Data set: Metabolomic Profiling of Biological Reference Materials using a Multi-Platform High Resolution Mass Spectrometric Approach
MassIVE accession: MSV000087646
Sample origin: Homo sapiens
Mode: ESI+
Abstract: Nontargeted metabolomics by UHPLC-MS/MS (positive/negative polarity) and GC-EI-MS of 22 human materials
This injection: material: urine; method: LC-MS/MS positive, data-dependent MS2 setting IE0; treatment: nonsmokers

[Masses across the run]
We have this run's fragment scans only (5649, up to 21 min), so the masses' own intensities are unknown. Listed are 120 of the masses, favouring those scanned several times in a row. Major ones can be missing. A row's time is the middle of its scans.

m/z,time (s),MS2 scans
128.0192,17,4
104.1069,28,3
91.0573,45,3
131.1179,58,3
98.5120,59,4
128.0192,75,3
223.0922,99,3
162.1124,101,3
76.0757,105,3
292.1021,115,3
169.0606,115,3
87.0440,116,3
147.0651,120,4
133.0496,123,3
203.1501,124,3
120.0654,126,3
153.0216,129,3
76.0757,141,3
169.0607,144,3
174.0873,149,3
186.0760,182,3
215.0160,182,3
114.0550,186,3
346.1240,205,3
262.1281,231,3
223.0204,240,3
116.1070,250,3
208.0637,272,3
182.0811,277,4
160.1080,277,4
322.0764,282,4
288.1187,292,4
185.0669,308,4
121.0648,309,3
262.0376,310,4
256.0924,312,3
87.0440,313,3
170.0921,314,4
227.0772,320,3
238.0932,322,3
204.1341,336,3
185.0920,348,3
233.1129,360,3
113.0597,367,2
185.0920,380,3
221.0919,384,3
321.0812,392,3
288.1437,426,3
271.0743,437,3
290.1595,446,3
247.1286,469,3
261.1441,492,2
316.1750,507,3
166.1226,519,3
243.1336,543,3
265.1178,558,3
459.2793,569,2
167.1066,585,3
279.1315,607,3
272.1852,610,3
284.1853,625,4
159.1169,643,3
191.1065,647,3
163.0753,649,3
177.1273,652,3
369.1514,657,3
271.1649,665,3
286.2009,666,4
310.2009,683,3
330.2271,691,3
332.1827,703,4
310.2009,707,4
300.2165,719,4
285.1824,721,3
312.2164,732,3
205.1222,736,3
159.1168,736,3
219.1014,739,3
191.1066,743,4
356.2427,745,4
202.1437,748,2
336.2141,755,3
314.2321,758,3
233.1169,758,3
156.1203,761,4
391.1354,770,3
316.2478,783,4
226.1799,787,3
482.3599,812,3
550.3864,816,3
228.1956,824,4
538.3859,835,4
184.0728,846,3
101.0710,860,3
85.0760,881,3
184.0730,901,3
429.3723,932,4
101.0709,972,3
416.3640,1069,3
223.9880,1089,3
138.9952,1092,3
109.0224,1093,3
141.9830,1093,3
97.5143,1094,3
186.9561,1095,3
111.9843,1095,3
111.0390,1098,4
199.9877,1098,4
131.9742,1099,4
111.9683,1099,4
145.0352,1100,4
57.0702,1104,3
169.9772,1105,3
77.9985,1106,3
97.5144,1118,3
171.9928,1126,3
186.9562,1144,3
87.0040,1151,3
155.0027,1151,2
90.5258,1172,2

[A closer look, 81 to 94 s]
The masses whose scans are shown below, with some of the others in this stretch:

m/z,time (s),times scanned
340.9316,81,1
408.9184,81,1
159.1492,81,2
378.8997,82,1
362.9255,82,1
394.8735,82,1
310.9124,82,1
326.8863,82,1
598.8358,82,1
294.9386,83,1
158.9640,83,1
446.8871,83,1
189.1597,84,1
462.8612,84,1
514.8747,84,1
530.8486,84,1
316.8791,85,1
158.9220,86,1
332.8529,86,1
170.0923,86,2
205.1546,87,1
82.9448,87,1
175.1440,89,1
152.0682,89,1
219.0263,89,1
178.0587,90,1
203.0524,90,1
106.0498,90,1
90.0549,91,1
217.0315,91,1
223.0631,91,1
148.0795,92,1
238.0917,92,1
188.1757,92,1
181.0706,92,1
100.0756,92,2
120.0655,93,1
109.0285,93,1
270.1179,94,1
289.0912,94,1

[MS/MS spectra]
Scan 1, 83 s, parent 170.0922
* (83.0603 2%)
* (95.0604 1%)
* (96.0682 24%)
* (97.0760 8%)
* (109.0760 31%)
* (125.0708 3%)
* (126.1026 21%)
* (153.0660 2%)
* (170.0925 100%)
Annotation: Putatively 3-methylhistidine (C7H11N3O2, [M+H]+): Cn1cncc1CC(N)C(=O)O Alternative with the same formula: 1-Methyl-L-histidine (Cn1cnc(CC(N)C(=O)O)c1). (Organic acids and derivatives > Carboxylic acids and derivatives).
Annotated peaks:
- 83.0603: C4H7N2+ (C3H5NO2 lost)
- 95.0604: C5H7N2+ (C2H5NO2 lost)
- 97.0760: C5H9N2+ (C2H3NO2 lost)
- 109.0760: C6H9N2+ (CH3NO2 lost)
- 125.0708: C6H9N2O+ (CH3NO lost)
- 126.1026: C6H12N3+ (CO2 lost)
- 153.0660: C7H9N2O2+ (NH3 lost)
- 170.0925: C7H12N3O2+ (precursor)

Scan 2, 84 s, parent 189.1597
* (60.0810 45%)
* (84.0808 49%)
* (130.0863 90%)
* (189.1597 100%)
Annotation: Ion formula C9H21N2O2+; adduct and structure open. Likely class: Carboxylic acids and derivatives.
Annotated peaks:
- 60.0810: C3H10N+
- 84.0808: C5H10N+
- 130.0863: C6H12NO2+ (C3H9N lost)
- 189.1597: C9H21N2O2+ (precursor)

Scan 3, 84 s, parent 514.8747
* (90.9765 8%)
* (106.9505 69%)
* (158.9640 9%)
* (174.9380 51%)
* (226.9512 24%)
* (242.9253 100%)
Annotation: Likely inorganic or metal-containing ion.

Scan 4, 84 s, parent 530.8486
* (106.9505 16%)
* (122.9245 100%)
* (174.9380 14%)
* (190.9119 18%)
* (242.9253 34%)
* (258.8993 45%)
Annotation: Likely inorganic or metal-containing ion.

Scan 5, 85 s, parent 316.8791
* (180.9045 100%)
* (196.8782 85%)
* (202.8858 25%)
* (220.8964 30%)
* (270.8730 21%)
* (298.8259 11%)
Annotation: Likely inorganic or metal-containing ion.

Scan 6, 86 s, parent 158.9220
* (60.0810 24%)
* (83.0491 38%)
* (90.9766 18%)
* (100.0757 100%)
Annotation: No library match. No formula scored well.

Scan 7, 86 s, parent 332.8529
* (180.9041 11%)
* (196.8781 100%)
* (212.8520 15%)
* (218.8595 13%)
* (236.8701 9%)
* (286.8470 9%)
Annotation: Likely inorganic or metal-containing ion.

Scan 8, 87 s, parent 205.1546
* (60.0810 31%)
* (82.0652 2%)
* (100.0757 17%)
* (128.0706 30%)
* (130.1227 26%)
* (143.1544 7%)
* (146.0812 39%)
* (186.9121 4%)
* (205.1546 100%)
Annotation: Ion formula C9H21N2O3+; adduct and structure open. Likely class: Carboxylic acids and derivatives.
Annotated peaks:
- 60.0810: C3H10N+
- 82.0652: C5H8N+
- 100.0757: C5H10NO+
- 128.0706: C6H10NO2+
- 130.1227: C7H16NO+ (C2H5NO2 lost)
- 143.1544: C8H19N2+ (CH2O3 lost)
- 146.0812: C6H12NO3+ (C3H9N lost)
- 205.1546: C9H21N2O3+ (precursor)

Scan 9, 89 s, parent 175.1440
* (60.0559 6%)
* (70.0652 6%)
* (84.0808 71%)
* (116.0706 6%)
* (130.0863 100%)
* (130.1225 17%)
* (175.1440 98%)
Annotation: Ion C8H19N2O2+, likely [M+H]+ of C8H18N2O2; structure open. Likely class: Carboxylic acids and derivatives.
Annotated peaks:
- 70.0652: C4H8N+
- 84.0808: C5H10N+ (C3H9NO2 lost)
- 116.0706: C5H10NO2+ (C3H9N lost)
- 130.0863: C6H12NO2+ (C2H7N lost)
- 130.1225: C7H16NO+ (CH3NO lost)
- 175.1440: C8H19N2O2+ (precursor)
Ranked candidates for C8H18N2O2 [M+H]+:
- 38% N6,N6-Dimethyllysine, CN(C)CCCCC(N)C(=O)O
- 5% 2-amino-6-(ethylamino)hexanoic acid, CCNCCCCC(N)C(=O)O
- 57% not listed

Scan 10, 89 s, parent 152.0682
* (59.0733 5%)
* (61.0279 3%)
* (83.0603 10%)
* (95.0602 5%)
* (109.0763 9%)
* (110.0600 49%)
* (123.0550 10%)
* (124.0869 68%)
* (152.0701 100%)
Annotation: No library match. No formula scored well. Fragments with one fitting formula: 123.0550 C6H7N2O+, 110.0600 C6H8NO+, 95.0602 C5H7N2+, 83.0603 C4H7N2+.

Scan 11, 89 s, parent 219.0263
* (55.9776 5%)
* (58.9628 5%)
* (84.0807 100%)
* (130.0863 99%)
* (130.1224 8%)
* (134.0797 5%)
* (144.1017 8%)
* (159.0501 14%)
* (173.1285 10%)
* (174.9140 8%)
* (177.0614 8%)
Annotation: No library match. No formula scored well.

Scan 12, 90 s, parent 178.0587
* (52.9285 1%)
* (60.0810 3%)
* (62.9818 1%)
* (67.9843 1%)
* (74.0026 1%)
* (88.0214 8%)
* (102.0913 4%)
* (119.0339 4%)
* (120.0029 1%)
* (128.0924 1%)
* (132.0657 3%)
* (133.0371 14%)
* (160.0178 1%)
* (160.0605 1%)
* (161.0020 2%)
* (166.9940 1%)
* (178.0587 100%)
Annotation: [M+Na]+ of C6H9N3O2: histidine, NC(Cc1c[nH]cn1)C(=O)O, or an isomer much like it.

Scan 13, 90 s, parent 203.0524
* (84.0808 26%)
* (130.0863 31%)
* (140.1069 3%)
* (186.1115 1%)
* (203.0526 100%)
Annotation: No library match. No formula scored well.

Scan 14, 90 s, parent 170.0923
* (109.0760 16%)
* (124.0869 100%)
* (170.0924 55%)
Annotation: [M+H]+ of C7H11N3O2, probably 1-Methyl-L-histidine, Cn1cnc(CC(N)C(=O)O)c1. Likely class: Carboxylic acids and derivatives.
Annotated peaks:
- 109.0760: C6H9N2+ (CH3NO2 lost)
- 124.0869: C6H10N3+ (CH2O2 lost)
- 170.0924: C7H12N3O2+ (precursor)
Ranked candidates for C7H11N3O2 [M+H]+:
- 79% 1-Methyl-L-histidine, Cn1cnc(CC(N)C(=O)O)c1
- 4% 3-methylhistidine, Cn1cncc1CC(N)C(=O)O
- 17% not listed

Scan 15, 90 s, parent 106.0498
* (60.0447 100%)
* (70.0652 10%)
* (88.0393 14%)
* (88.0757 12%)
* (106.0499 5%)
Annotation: Ion formula C3H8NO3+; adduct and structure open.
Annotated peaks:
- 60.0447: C2H6NO+ (CH2O2 lost)
- 88.0393: C3H6NO2+ (H2O lost)
- 106.0499: C3H8NO3+ (precursor)

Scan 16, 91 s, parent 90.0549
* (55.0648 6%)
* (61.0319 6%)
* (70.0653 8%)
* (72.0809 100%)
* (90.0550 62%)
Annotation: Ion formula C3H8NO2+; adduct and structure open. A better scan would help confirm this.

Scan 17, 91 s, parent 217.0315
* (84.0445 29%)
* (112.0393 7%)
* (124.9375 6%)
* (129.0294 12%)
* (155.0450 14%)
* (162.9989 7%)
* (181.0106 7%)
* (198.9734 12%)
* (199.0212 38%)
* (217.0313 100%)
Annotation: Ion C6H10NaO7+, likely [M+Na]+ of C6H10O7; structure open.

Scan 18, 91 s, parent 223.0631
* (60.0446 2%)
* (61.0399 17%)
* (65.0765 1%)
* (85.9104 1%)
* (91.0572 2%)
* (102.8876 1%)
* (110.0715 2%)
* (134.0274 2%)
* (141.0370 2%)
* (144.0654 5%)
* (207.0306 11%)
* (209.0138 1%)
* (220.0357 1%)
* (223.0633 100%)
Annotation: Likely siloxane background ion. A better scan would help confirm this.

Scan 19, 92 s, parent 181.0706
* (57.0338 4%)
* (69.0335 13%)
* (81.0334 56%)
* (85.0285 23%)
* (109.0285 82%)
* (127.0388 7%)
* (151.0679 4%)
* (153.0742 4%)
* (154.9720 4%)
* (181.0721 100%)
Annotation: Tentative: myo-Inositol (C6H12O6, [M+H]+), OC1C(O)C(O)C(O)C(O)C1O, or a close isomer. Belongs to Organic oxygen compounds > Organooxygen compounds.
Annotated peaks:
- 69.0335: C4H5O+
- 81.0334: C5H5O+
- 85.0285: C4H5O2+
- 109.0285: C6H5O2+
- 127.0388: C6H7O3+ (3 H2O lost)
- 181.0721: C6H13O6+ (precursor)

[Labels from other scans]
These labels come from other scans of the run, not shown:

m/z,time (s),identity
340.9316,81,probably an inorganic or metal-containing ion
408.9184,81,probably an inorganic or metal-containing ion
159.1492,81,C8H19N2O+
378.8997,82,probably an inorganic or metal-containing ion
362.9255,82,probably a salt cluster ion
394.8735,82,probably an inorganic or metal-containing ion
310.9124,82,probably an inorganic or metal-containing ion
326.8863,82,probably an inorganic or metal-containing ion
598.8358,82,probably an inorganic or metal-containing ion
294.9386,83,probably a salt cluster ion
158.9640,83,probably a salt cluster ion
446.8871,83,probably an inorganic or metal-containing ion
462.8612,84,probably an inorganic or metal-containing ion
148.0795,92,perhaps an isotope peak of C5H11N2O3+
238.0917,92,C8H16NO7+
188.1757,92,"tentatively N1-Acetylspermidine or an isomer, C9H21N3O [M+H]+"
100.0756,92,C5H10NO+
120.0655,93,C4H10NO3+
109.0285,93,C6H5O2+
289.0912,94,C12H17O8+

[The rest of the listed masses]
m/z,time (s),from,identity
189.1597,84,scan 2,C9H21N2O2+
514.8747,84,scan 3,probably an inorganic or metal-containing ion
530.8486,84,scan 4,probably an inorganic or metal-containing ion
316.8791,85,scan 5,probably an inorganic or metal-containing ion
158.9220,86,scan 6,unknown
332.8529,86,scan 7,probably an inorganic or metal-containing ion
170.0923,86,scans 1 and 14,"putatively 3-methylhistidine or an isomer, C7H11N3O2 [M+H]+"
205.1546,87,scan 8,C9H21N2O3+
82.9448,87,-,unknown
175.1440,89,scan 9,probably C8H18N2O2 [M+H]+
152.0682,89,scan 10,unknown
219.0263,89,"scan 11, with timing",probably [M+K]+ of the molecule that gives 181.0706 (tentatively myo-Inositol or an isomer)
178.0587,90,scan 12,"likely histidine or an isomer, C6H9N3O2 [M+Na]+"
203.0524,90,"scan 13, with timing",probably [M+Na]+ of the molecule that gives 181.0706 (tentatively myo-Inositol or an isomer)
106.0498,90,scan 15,C3H8NO3+
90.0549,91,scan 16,probably C3H8NO2+
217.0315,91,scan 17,probably C6H10O7 [M+Na]+
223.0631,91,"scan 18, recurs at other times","probably a siloxane background ion (perhaps background, or a peak's tail)"
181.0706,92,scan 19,"tentatively myo-Inositol or an isomer, C6H12O6 [M+H]+"
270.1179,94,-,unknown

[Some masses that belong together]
- At 92 s, 3 masses probably come from one molecule, tentatively myo-Inositol or an isomer (C6H12O6): 181.0706 [M+H]+, 203.0524 [M+Na]+ and 219.0263 [M+K]+.